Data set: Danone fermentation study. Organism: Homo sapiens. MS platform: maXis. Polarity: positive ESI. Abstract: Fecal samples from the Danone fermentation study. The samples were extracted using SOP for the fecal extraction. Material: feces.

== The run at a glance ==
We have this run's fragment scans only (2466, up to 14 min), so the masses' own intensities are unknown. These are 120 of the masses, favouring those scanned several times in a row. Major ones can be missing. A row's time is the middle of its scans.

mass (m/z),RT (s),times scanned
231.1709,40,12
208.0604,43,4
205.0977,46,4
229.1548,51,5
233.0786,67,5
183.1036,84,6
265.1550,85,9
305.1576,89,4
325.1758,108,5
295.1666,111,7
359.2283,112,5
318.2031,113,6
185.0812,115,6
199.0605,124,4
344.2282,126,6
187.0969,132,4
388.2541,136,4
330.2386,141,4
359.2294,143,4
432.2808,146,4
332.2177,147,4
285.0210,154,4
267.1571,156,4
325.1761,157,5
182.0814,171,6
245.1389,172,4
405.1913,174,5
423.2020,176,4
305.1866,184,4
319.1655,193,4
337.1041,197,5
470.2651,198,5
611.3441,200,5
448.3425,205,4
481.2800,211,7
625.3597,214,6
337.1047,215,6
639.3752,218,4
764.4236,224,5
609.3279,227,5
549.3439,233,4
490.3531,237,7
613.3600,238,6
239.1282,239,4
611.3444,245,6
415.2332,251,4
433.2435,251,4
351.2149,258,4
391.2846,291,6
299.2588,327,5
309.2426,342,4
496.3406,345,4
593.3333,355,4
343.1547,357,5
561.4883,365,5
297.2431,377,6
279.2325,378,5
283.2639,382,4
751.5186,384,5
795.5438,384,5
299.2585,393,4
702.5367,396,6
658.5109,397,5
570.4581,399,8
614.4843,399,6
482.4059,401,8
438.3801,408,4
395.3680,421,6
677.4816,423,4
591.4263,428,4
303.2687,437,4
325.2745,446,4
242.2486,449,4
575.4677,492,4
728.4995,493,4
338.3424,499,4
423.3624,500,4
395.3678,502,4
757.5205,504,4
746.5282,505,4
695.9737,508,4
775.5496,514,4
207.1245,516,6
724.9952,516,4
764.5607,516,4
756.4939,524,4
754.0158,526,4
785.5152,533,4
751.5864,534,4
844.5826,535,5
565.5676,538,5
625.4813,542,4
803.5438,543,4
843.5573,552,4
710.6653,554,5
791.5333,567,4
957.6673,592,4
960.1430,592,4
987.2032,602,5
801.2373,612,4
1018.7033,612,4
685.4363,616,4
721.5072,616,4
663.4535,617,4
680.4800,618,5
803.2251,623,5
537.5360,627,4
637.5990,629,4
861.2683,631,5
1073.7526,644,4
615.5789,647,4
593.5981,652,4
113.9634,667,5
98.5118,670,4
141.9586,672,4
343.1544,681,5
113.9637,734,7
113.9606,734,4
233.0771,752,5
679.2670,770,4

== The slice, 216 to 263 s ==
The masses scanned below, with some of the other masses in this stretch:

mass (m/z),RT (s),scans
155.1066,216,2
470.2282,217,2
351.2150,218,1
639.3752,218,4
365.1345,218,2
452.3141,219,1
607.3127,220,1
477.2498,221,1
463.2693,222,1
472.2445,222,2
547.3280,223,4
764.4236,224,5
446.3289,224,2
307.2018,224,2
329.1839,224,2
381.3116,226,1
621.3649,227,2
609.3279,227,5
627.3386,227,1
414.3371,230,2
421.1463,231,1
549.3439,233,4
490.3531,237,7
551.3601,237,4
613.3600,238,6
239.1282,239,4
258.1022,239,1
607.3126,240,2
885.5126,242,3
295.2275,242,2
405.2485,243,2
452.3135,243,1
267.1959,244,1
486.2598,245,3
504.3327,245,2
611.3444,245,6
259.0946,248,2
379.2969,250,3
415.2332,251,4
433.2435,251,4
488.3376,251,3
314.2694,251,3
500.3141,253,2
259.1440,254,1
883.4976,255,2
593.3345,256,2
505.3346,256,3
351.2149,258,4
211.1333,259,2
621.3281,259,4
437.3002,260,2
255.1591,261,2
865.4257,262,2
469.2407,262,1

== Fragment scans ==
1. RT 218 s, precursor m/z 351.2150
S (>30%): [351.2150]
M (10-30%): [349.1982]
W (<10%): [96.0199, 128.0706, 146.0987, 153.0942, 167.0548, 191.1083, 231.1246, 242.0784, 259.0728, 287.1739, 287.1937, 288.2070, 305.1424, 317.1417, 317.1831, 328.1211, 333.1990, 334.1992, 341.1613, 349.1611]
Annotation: Best ion formula, uncertain: C18H32NaO5+. A better scan would help confirm this.

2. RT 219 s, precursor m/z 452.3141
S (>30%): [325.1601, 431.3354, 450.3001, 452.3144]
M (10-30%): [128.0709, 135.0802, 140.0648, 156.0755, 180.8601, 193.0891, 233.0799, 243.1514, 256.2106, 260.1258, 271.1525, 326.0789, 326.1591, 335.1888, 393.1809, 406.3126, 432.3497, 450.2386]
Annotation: Low-mass fragments fit 128.0709 C6H10NO2+.

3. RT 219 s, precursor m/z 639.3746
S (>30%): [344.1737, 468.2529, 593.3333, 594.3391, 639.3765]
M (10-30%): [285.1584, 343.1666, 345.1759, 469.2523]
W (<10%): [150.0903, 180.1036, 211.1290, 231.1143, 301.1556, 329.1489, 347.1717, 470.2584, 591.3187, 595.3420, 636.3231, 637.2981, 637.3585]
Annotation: Likely formula C35H50N4O7 ([M+H]+, ion C35H51N4O7+). (p = 0.90). Class: Tetrapyrroles and derivatives.
Peak formulas, by exact mass:
211.1290 C7H19N2O5+
285.1584 C17H21N2O2+
301.1556 C17H21N2O3+
329.1489 C18H21N2O4+
343.1666 C19H23N2O4+
344.1737 C19H24N2O4+•
347.1717 C17H23N4O4+
591.3187 C33H43N4O6+
593.3333 C33H45N4O6+ (C2H6O lost)
639.3765 C35H51N4O7+ precursor

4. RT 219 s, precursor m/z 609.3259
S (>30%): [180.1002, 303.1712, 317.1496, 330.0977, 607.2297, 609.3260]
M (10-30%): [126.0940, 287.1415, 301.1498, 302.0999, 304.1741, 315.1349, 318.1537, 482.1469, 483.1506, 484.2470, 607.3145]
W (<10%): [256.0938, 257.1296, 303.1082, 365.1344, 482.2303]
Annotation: Likely formula C33H44N4O7 ([M+H]+, ion C33H45N4O7+). (p = 0.75). Class: Tetrapyrroles and derivatives. A better scan would help confirm this.
Possible structures for C33H44N4O7 [M+H]+ (probability):
CCC1=C(C)C(Cc2[nH]c(Cc3[nH]c(CC4NC(=O)C(C)=C4CCO)c(C)c3CCC(=O)O)c(CCC(=O)O)c2C)NC1=O 0.22
CC=C1C(=O)NC(Cc2[nH]c(Cc3[nH]c(=CC4NC(=O)C(C)C4CC)c(=CO)c3CCC(=O)O)c(CCC(=O)O)c2C)C1C 0.03
CCC1C(=O)NC(Cc2[nH]c(Cc3[nH]c(C=C4NC(=O)C(C)C4CC)c(C)c3CCC(=O)O)c(CCC(=O)O)c2C)C1=CO 0.03
not listed 0.72
Peak formulas, by exact mass:
180.1002 C8H12N4O+•
301.1498 C12H21N4O5+
302.0999 C14H14N4O4+•
303.1082 C14H15N4O4+
303.1712 C17H23N2O3+
315.1349 C17H19N2O4+
317.1496 C17H21N2O4+
330.0977 C17H16NO6+
365.1344 C17H21N2O7+
484.2470 C31H34NO4+
609.3260 C33H45N4O7+ precursor

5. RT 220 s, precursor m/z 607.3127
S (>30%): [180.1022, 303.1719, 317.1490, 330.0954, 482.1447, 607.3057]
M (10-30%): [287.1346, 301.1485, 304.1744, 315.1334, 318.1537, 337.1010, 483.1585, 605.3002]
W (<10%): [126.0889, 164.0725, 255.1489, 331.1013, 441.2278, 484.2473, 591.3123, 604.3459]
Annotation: Best ion formula, uncertain: C33H43N4O7+. (p = 0.58). Class: Tetrapyrroles and derivatives.
Peak formulas, by exact mass:
180.1022 C10H14NO2+
255.1489 C16H19N2O+
287.1346 C11H19N4O5+
303.1719 C20H21N3+•
315.1334 C17H19N2O4+
317.1490 C17H21N2O4+
330.0954 C15H14N4O5+•
484.2473 C31H34NO4+
607.3057 C33H43N4O7+ precursor

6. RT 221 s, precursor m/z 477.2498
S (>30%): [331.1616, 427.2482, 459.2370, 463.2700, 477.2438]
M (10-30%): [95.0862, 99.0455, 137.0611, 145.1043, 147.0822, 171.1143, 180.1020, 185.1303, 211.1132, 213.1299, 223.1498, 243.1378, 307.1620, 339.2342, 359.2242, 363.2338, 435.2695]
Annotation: Mass differences fit H2O to 459.2370. Low-mass fragments fit 95.0862 C7H11+.

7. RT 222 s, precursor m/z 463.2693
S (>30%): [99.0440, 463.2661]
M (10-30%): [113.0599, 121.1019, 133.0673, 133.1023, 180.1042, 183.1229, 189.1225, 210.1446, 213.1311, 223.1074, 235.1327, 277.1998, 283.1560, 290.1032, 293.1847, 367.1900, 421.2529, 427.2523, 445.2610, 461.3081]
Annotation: Best ion formula, uncertain: C26H39O7+. A better scan would help confirm this.

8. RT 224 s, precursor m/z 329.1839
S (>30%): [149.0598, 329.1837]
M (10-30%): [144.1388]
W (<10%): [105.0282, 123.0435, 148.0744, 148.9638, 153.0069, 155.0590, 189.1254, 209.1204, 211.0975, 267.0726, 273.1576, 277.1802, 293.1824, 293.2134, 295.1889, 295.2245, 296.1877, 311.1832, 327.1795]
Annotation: Best ion formula, uncertain: C17H26N2NaO3+. (p = 0.58).
Peak formulas, by exact mass:
123.0435 C7H7O2+
144.1388 C8H18NO+
149.0598 C9H9O2+
189.1254 C11H18NaO+
209.1204 C15H15N+•
273.1576 C14H22N2NaO2+ (C3H4O lost)
277.1802 C17H25O3+ (HN2Na lost)

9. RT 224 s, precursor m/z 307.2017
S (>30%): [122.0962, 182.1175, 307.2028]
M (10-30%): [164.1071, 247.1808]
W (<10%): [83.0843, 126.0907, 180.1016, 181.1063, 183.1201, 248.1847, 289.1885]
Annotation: Best ion formula, uncertain: C17H27N2O3+. (p = 0.51).
Peak formulas, by exact mass:
122.0962 C8H12N+
126.0907 C7H12NO+
164.1071 C10H14NO+
182.1175 C10H16NO2+
247.1808 C15H23N2O+ (C2H4O2 lost)
307.2028 C17H27N2O3+ precursor

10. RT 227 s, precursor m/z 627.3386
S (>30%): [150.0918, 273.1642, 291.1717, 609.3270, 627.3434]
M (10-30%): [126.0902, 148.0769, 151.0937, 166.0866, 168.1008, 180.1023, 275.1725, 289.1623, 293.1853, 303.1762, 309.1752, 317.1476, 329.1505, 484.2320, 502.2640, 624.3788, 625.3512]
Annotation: Best ion formula, uncertain: C33H47N4O8+. Another ion of the same compound would help confirm this. (p = 0.56).
Peak formulas, by exact mass:
150.0918 C9H12NO+
166.0866 C9H12NO2+
168.1008 C7H12N4O+•
180.1023 C10H14NO2+
273.1642 C21H21+
291.1717 C19H21N3+•
293.1853 C16H25N2O3+
309.1752 C11H25N4O6+
317.1476 C14H23NO7+•
329.1505 C18H21N2O4+
484.2320 C27H34NO7+
609.3270 C33H45N4O7+ (H2O lost)
627.3434 C33H47N4O8+ precursor

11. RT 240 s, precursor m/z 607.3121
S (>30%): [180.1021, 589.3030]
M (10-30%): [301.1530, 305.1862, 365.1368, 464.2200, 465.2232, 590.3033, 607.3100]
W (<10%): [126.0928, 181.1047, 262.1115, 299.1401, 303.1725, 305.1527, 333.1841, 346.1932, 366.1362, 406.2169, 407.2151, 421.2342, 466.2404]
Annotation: Likely formula C33H42N4O7 ([M+H]+, ion C33H43N4O7+). (p = 0.93). Class: Tetrapyrroles and derivatives.
Peak formulas, by exact mass:
180.1021 C10H14NO2+
299.1401 C17H19N2O3+
301.1530 C14H23NO6+•
305.1527 C21H21O2+
305.1862 C17H25N2O3+
333.1841 C23H25O2+
421.2342 C22H33N2O6+
464.2200 C31H30NO3+
589.3030 C33H41N4O6+ (H2O lost)
607.3100 C33H43N4O7+ precursor

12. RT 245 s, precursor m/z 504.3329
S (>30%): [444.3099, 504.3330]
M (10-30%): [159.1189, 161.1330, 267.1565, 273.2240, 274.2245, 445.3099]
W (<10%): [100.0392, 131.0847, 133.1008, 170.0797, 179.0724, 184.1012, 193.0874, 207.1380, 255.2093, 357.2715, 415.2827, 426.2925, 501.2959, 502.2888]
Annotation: Ion formula C29H46NO6+; adduct and structure open. (p = 0.90).
Peak formulas, by exact mass:
100.0392 C4H6NO2+
131.0847 C10H11+
133.1008 C10H13+
161.1330 C12H17+
179.0724 C13H9N+•
207.1380 C13H19O2+
415.2827 C26H39O4+ (C3H7NO2 lost)
444.3099 C27H42NO4+ (C2H4O2 lost)
504.3330 C29H46NO6+ precursor

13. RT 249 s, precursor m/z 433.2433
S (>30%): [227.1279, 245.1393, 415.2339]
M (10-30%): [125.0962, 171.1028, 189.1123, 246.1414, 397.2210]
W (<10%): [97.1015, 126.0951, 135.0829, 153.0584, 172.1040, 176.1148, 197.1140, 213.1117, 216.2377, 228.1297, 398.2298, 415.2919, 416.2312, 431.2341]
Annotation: Best ion formula, uncertain: C21H37O9+.
Peak formulas, by exact mass:
125.0962 C8H13O+
189.1123 C9H17O4+
227.1279 C12H19O4+
245.1393 C12H21O5+
397.2210 C21H33O7+ (2 H2O lost)
415.2339 C21H35O8+ (H2O lost)

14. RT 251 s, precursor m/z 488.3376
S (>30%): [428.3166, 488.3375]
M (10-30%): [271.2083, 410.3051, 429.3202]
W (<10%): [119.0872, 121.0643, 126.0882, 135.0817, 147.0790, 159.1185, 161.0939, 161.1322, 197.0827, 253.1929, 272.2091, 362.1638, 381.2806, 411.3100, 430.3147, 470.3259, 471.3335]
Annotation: Likely formula C29H45NO5 ([M+H]+, ion C29H46NO5+). (p = 0.94). Class: Steroids and steroid derivatives.
Peak formulas, by exact mass:
121.0643 C8H9O+
161.1322 C12H17+
410.3051 C27H40NO2+ (C2H6O3 lost)
428.3166 C27H42NO3+ (C2H4O2 lost)
470.3259 C29H44NO4+ (H2O lost)
488.3375 C29H46NO5+ precursor

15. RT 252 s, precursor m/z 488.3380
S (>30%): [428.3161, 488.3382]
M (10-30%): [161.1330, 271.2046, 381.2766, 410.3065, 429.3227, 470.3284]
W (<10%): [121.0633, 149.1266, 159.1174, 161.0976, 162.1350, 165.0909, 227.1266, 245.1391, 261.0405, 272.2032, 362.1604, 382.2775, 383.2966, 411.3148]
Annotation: Likely formula C29H45NO5 ([M+H]+, ion C29H46NO5+). (p = 0.93). Class: Steroids and steroid derivatives.
Peak formulas, by exact mass:
159.1174 C12H15+
161.1330 C12H17+
165.0909 C10H13O2+
227.1266 C12H19O4+
245.1391 C12H21O5+
271.2046 C19H27O+
410.3065 C27H40NO2+ (C2H6O3 lost)
428.3161 C27H42NO3+ (C2H4O2 lost)
429.3227 C27H43NO3+•
470.3284 C29H44NO4+ (H2O lost)
488.3382 C29H46NO5+ precursor

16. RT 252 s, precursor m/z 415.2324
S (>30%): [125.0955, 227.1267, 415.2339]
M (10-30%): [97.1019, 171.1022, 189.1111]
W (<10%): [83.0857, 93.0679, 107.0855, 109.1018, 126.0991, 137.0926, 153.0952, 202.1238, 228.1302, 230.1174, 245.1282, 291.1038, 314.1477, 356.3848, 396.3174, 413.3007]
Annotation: Ion formula C21H35O8+; adduct and structure open. (p = 0.96).
Peak formulas, by exact mass:
83.0857 C6H11+
97.1019 C7H13+
107.0855 C8H11+
109.1018 C8H13+
125.0955 C8H13O+
171.1022 C9H15O3+
189.1111 C9H17O4+
227.1267 C12H19O4+
415.2339 C21H35O8+ precursor

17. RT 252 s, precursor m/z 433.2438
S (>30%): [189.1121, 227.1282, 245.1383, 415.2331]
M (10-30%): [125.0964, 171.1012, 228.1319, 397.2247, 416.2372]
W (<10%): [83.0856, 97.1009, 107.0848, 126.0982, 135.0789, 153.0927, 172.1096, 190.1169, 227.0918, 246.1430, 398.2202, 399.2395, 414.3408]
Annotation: Best ion formula, uncertain: C21H37O9+.
Peak formulas, by exact mass:
97.1009 C7H13+
125.0964 C8H13O+
171.1012 C9H15O3+
189.1121 C9H17O4+
227.1282 C12H19O4+
245.1383 C12H21O5+
415.2331 C21H35O8+ (H2O lost)

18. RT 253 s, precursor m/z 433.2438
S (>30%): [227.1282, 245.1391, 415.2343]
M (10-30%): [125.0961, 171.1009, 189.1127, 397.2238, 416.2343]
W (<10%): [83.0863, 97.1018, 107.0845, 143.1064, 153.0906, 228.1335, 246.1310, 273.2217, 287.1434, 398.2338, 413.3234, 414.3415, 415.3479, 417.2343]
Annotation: Best ion formula, uncertain: C21H37O9+.
Peak formulas, by exact mass:
83.0863 C6H11+
97.1018 C7H13+
107.0845 C8H11+
125.0961 C8H13O+
143.1064 C8H15O2+
171.1009 C9H15O3+
189.1127 C9H17O4+
227.1282 C12H19O4+
245.1391 C12H21O5+
415.2343 C21H35O8+ (H2O lost)

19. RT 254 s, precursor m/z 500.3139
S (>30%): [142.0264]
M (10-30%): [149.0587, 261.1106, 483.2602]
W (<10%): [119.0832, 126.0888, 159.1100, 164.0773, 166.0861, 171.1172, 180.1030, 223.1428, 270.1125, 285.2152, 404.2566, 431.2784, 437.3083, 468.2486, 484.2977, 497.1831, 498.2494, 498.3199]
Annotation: Best ion formula, uncertain: C26H47NO6P+. (p = 0.83).
Peak formulas, by exact mass:
142.0264 C2H9NO4P+
149.0587 C9H9O2+
166.0861 C9H12NO2+
171.1172 C13H15+
270.1125 C16H16NO3+
404.2566 C20H39NO5P+ (C6H8O lost)

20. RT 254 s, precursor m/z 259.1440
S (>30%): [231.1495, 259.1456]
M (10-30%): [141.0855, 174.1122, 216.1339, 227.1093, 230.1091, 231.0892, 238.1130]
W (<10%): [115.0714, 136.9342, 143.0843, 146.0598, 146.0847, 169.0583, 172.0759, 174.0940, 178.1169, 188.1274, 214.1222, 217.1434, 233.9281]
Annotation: Mass differences fit CO to 231.1495, CH3NO to 214.1222.

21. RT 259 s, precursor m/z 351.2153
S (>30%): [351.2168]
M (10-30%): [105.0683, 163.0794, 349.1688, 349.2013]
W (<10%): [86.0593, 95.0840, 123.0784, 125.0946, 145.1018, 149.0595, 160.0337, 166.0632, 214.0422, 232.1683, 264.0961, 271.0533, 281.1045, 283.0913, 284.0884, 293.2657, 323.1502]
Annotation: Best ion formula, uncertain: C20H31O5+. A better scan would help confirm this.

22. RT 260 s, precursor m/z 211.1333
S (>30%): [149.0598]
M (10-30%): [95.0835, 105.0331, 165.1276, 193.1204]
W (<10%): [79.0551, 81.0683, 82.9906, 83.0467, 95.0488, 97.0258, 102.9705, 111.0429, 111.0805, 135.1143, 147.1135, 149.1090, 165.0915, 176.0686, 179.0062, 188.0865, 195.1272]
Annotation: Ion formula C12H19O3+; adduct and structure open. (p = 0.99).
Peak formulas, by exact mass:
79.0551 C6H7+
95.0488 C6H7O+
105.0331 C7H5O+
111.0805 C7H11O+
149.0598 C9H9O2+
165.0915 C10H13O2+ (C2H6O lost)
165.1276 C11H17O+ (CH2O2 lost)

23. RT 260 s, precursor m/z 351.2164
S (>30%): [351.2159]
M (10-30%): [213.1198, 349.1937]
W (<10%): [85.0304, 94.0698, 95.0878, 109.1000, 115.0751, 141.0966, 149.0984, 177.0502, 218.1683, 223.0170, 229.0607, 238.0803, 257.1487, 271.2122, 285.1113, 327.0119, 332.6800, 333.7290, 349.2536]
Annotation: Best ion formula, uncertain: C20H31O5+.

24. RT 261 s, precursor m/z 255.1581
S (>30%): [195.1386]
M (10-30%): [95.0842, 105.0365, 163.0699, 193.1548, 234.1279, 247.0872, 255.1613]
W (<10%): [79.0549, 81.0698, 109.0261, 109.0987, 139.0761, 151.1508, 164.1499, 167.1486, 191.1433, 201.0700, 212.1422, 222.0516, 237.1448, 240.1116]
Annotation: Ion formula C14H23O4+; adduct and structure open. A better scan would help confirm this. (p = 0.91).
Peak formulas, by exact mass:
79.0549 C6H7+
81.0698 C6H9+
139.0761 C8H11O2+
191.1433 C13H19O+ (CH2O2 + H2O lost)
195.1386 C12H19O2+ (C2H4O2 lost)
255.1613 C14H23O4+ precursor

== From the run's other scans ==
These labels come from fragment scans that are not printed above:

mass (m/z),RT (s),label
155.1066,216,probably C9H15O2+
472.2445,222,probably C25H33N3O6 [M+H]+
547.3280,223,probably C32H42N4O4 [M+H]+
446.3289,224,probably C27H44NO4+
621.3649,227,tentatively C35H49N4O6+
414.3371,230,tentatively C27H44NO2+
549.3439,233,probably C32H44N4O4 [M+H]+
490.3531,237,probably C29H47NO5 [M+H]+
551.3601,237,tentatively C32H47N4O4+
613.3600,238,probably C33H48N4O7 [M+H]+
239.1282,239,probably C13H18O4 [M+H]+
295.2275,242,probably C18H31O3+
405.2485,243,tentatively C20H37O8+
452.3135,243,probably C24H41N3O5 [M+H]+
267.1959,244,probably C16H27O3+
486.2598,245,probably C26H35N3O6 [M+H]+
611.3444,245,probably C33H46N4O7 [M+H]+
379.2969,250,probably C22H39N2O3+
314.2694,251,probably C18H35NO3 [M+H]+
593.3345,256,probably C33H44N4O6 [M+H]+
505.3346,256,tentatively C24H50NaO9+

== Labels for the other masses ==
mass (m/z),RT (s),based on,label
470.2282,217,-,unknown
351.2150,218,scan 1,tentatively C18H32NaO5+
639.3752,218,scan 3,probably C35H50N4O7 [M+H]+
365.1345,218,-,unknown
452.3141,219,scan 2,unknown
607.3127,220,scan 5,tentatively C33H43N4O7+
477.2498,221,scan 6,unknown
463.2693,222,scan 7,tentatively C26H39O7+
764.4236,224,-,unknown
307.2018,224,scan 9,tentatively C17H27N2O3+
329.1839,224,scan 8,tentatively C17H26N2NaO3+
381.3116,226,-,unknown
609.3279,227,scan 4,probably C33H44N4O7 [M+H]+
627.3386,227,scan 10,tentatively C33H47N4O8+
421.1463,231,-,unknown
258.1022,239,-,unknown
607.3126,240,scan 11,probably C33H42N4O7 [M+H]+
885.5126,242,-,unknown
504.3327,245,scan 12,C29H46NO6+
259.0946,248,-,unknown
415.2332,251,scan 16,C21H35O8+
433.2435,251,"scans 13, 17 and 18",tentatively C21H37O9+
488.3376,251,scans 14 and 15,probably C29H45NO5 [M+H]+
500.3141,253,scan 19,tentatively C26H47NO6P+
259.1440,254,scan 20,unknown
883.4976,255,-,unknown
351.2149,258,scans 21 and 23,tentatively C20H31O5+
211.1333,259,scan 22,C12H19O3+
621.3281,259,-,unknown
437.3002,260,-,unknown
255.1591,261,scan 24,probably C14H23O4+
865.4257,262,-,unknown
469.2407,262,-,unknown